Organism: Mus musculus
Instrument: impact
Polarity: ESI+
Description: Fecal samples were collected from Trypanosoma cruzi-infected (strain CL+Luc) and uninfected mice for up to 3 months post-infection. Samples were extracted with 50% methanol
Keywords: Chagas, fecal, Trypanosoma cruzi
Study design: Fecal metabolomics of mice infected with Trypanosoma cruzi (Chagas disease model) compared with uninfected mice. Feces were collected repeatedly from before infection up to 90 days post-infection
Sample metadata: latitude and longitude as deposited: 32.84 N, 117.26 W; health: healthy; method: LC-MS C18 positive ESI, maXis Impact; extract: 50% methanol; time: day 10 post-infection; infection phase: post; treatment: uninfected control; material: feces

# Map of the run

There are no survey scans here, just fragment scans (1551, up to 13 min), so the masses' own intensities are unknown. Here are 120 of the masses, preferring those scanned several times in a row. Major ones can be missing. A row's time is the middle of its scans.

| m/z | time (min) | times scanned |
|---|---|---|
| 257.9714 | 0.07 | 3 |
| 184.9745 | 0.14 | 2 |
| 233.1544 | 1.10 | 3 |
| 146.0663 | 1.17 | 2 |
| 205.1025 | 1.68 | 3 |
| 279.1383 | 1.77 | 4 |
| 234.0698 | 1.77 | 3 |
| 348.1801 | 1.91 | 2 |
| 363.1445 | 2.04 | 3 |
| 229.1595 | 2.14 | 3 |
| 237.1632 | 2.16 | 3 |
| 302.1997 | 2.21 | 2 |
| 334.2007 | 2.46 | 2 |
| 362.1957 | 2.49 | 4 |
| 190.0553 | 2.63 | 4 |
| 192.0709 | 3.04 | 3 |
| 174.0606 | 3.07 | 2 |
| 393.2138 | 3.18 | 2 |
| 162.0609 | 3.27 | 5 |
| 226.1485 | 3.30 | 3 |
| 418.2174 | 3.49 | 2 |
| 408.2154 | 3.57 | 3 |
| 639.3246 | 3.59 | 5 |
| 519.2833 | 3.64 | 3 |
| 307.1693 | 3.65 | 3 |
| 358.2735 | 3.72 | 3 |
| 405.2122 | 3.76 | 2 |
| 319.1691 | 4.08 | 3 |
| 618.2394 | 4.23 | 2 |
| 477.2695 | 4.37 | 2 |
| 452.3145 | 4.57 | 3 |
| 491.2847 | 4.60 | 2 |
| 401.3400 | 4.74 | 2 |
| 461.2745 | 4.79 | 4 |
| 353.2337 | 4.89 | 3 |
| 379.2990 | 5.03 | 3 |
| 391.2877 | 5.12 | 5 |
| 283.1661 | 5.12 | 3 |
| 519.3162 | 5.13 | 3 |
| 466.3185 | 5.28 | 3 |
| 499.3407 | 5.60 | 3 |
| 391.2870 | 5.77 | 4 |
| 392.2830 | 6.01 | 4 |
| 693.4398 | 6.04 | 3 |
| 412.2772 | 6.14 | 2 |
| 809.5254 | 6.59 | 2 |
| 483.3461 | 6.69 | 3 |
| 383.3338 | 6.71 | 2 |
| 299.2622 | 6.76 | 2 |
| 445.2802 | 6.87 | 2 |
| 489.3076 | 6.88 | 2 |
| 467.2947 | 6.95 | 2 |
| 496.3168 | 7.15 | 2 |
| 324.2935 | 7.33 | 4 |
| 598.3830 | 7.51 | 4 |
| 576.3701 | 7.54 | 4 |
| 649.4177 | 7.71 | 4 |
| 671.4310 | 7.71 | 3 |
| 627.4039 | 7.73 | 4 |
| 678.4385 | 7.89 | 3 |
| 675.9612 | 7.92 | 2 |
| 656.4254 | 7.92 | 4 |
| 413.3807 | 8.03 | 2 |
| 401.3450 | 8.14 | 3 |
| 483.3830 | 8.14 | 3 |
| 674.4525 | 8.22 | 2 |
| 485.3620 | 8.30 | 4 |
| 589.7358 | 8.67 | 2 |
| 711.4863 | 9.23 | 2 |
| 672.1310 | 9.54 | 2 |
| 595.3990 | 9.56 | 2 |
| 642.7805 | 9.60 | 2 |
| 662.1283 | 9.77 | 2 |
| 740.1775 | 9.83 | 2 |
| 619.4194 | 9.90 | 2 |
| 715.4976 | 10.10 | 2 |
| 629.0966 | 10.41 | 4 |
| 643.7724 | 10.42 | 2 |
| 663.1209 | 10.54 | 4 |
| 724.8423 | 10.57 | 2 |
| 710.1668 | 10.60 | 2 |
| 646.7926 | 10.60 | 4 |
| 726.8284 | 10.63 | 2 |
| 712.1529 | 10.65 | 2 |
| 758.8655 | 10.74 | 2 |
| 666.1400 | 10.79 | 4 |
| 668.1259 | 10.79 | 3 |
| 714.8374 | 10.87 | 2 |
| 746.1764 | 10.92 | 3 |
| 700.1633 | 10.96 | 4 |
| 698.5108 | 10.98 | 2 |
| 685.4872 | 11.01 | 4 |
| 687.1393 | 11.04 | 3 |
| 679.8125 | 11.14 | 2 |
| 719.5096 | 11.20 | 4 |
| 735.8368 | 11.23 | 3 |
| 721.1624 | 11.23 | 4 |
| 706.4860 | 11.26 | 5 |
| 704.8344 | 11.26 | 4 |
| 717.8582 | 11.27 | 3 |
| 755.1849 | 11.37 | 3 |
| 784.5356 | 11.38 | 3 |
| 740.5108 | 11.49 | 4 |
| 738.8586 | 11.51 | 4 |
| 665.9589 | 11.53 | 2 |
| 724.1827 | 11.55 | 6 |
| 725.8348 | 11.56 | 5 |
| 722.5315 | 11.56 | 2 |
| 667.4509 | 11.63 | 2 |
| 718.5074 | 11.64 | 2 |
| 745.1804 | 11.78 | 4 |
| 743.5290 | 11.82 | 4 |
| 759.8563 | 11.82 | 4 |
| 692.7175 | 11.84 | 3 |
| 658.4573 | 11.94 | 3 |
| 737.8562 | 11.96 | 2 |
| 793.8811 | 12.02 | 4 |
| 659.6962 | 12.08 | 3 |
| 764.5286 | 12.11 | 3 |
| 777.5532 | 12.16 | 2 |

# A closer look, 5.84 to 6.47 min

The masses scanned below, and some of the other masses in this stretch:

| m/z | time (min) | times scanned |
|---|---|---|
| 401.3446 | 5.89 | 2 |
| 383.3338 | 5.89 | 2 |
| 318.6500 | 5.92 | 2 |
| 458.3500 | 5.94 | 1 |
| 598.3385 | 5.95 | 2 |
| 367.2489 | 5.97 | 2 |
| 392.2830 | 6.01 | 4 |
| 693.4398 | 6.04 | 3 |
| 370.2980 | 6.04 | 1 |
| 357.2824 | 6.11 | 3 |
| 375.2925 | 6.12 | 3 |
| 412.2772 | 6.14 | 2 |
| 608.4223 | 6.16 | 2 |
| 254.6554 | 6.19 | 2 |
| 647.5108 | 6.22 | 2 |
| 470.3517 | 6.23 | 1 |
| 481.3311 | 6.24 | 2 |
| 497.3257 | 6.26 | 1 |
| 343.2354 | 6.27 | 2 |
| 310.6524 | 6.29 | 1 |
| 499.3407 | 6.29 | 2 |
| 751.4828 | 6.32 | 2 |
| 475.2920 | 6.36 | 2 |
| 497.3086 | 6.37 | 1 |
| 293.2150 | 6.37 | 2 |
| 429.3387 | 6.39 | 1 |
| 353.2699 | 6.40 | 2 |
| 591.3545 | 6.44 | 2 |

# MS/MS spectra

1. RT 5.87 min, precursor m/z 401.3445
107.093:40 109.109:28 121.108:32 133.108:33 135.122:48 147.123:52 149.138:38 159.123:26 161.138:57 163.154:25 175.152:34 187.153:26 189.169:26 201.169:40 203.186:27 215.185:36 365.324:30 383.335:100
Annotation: Composition C27H45O2+; not identified further. Some main peaks are unassigned, so the spectrum may be mixed.

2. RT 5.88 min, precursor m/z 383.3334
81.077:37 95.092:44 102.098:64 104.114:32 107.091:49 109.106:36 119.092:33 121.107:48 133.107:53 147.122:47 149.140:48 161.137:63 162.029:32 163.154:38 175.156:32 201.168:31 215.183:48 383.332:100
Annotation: Composition C27H43O+; not identified further. Some main peaks are unassigned, so the spectrum may be mixed.

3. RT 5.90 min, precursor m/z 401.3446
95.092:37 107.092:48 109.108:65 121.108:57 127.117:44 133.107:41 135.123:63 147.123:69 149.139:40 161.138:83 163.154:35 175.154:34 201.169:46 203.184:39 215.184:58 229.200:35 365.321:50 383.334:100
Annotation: Composition C27H45O2+; not identified further. Some main peaks are unassigned, so the spectrum may be mixed.

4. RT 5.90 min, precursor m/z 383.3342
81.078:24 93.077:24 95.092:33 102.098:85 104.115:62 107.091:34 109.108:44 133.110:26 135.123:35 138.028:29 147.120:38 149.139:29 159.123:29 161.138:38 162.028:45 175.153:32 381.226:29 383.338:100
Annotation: Composition C27H43O+; not identified further. A better scan would help confirm this. Some main peaks are unassigned, so the spectrum may be mixed.

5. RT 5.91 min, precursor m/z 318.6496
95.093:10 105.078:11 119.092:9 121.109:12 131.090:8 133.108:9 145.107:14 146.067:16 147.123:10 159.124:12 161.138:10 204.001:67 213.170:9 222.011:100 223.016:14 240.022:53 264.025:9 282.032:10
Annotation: No annotation.

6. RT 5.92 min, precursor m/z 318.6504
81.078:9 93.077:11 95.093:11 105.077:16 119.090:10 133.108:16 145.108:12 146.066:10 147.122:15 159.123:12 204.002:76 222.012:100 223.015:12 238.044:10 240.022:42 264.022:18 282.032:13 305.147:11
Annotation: Unknown.

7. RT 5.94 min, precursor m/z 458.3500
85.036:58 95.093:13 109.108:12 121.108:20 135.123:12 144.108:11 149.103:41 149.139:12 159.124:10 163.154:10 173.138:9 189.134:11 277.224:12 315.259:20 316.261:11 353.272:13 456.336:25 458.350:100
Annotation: Fragments with one fitting formula: 159.124 C6H15N4O+.

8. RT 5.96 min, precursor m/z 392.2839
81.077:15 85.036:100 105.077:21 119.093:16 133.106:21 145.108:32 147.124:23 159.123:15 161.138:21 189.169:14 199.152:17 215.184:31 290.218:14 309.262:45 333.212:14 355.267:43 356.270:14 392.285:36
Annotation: Tentative composition C23H38NO4+. A better scan would help confirm this. Some main peaks are unassigned, so the spectrum may be mixed.

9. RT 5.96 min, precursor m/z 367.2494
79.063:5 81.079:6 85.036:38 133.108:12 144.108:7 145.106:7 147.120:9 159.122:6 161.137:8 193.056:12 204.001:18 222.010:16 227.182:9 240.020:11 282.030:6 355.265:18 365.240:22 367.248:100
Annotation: Tentative composition C21H35O5+. A better scan would help confirm this. Some main peaks are unassigned, so the spectrum may be mixed.

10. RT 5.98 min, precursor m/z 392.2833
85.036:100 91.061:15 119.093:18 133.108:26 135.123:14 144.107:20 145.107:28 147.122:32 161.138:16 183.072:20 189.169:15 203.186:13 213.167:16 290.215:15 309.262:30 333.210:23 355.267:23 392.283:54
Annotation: Tentative composition C23H38NO4+. A better scan would help confirm this. Some main peaks are unassigned, so the spectrum may be mixed.

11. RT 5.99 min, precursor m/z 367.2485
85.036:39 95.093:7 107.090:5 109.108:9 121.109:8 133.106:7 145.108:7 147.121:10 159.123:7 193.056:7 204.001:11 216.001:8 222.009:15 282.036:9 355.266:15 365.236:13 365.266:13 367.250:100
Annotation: Tentative composition C21H35O5+. A better scan would help confirm this. Some main peaks are unassigned, so the spectrum may be mixed.

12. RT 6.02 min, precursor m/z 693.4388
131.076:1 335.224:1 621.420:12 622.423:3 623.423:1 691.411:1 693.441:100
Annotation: Tentative composition C33H66NaO13+. Another ion of the same compound would help confirm this. Confidence 0.55.

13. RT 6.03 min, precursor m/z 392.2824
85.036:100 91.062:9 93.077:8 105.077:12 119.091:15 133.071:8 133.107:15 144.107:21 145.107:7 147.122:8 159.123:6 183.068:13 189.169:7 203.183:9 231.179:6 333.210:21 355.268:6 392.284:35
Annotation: Tentative composition C23H38NO4+.

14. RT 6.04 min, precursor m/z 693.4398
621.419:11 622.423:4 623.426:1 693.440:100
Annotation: C33H66NaO13+; most likely C33H66O13 as [M+Na]+. No structure assigned. Another ion of the same compound would help confirm this. Confidence 0.85.

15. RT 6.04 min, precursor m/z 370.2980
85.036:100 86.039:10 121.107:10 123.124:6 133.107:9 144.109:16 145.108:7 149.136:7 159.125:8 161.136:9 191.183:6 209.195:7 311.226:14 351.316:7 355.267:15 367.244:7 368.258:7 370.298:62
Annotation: Tentative composition C21H40NO4+. A better scan would help confirm this.

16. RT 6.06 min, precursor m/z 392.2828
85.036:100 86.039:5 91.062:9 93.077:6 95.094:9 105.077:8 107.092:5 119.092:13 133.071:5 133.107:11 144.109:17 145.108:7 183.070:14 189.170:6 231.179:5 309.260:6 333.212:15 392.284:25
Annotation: Tentative composition C23H38NO4+. A better scan would help confirm this.

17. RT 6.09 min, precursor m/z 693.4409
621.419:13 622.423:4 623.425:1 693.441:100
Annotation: C33H66NaO13+; most likely C33H66O13 as [M+Na]+. No structure assigned. Another ion of the same compound would help confirm this. Confidence 0.87.

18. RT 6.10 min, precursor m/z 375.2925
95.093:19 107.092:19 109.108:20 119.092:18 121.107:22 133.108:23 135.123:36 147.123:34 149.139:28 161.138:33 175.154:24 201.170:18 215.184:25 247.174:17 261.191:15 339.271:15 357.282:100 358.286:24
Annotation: Composition C24H39O3+; not identified further. Some main peaks are unassigned, so the spectrum may be mixed.

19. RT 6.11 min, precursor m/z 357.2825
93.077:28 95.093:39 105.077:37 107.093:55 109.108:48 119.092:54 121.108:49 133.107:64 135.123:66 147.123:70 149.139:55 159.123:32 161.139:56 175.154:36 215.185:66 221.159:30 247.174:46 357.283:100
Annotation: Tentative composition C24H37O2+. A better scan would help confirm this. Some main peaks are unassigned, so the spectrum may be mixed.

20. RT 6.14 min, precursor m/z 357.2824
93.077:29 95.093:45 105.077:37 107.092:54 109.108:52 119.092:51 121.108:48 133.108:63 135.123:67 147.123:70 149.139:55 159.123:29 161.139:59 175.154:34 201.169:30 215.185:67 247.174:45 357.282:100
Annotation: Tentative composition C24H37O2+. A better scan would help confirm this. Some main peaks are unassigned, so the spectrum may be mixed.

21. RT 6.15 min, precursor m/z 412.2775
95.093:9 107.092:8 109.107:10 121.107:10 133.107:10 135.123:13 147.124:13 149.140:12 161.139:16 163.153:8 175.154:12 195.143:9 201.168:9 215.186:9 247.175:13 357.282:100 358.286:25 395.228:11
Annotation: Fragments with one fitting formula: 149.140 C5H17N4O+, 147.124 C5H15N4O+.

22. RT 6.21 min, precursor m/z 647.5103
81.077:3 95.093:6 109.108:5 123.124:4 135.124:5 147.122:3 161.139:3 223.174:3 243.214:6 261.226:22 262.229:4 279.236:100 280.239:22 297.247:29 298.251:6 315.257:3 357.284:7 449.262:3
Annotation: Tentative composition C36H71O9+. Some main peaks are unassigned, so the spectrum may be mixed.

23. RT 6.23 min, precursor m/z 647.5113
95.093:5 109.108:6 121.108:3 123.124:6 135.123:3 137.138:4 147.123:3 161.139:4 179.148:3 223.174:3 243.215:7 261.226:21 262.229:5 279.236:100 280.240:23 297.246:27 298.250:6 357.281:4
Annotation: Tentative composition C36H71O9+. Confidence 0.57.
Peaks: m/z 279.236 C18H31O2+; m/z 297.246 C18H33O3+

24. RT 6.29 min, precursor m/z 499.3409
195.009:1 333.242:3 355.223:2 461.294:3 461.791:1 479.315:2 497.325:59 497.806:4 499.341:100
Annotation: Candidate ion formulas, none certain: C26H47N2O7+ 0.11.

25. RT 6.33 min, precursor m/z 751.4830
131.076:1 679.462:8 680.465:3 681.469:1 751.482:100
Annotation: Tentative composition C36H72NaO14+. Another ion of the same compound would help confirm this. Confidence 0.79.

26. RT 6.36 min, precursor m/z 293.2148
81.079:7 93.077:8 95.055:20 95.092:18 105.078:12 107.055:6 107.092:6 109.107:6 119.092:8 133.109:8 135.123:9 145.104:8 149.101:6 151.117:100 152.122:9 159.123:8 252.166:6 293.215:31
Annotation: Tentative composition C18H29O3+. A better scan would help confirm this. Some main peaks are unassigned, so the spectrum may be mixed.

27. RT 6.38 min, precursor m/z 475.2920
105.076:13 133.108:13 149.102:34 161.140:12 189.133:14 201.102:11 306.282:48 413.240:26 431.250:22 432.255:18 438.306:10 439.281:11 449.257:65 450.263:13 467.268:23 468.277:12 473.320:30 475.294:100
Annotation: Fragments with one fitting formula: 161.140 C6H17N4O+.

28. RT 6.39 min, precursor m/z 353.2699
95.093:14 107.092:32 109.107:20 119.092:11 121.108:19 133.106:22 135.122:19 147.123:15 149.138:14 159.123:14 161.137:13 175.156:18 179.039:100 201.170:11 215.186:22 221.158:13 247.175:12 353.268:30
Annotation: Tentative composition C21H37O4+. A better scan would help confirm this. Some main peaks are unassigned, so the spectrum may be mixed.

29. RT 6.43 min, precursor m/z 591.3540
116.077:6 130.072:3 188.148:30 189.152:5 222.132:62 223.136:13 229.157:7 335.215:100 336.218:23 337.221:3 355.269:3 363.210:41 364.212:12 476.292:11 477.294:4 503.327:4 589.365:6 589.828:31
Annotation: Tentative composition C34H47N4O5+. Confidence 0.63.
Peaks: m/z 229.157 C11H21N2O3+; m/z 335.215 C22H27N2O+; m/z 363.210 C23H27N2O2+; m/z 476.292 C29H38N3O3+

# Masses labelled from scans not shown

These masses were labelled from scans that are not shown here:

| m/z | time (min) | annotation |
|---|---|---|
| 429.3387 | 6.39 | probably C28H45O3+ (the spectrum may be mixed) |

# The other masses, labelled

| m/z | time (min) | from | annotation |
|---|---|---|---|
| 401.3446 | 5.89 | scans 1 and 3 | probably C27H45O2+ (the spectrum may be mixed) |
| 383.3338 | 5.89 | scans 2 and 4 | probably C27H43O+ (the spectrum may be mixed) |
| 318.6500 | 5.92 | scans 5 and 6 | no label |
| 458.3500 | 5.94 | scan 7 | no label |
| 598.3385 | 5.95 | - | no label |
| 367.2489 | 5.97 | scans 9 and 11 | tentatively C21H35O5+ (the spectrum may be mixed) |
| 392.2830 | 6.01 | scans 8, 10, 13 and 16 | tentatively C23H38NO4+ (the spectrum may be mixed) |
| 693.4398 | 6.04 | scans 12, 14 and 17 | probably C33H66O13 [M+Na]+ |
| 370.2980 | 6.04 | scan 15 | tentatively C21H40NO4+ |
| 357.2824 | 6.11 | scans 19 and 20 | tentatively C24H37O2+ (the spectrum may be mixed) |
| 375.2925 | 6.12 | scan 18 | probably C24H39O3+ (the spectrum may be mixed) |
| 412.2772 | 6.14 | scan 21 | no label |
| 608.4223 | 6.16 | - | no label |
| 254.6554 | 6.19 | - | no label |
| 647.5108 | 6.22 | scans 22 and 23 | tentatively C36H71O9+ (the spectrum may be mixed) |
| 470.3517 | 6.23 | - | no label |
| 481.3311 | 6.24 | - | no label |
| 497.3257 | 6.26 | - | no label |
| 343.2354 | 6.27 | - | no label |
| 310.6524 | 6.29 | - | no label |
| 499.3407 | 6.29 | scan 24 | no label |
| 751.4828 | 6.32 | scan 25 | tentatively C36H72NaO14+ |
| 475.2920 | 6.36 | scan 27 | no label |
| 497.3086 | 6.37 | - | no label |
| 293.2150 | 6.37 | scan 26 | tentatively C18H29O3+ (the spectrum may be mixed) |
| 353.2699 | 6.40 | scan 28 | tentatively C21H37O4+ (the spectrum may be mixed) |
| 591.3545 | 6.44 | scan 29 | tentatively C34H47N4O5+ |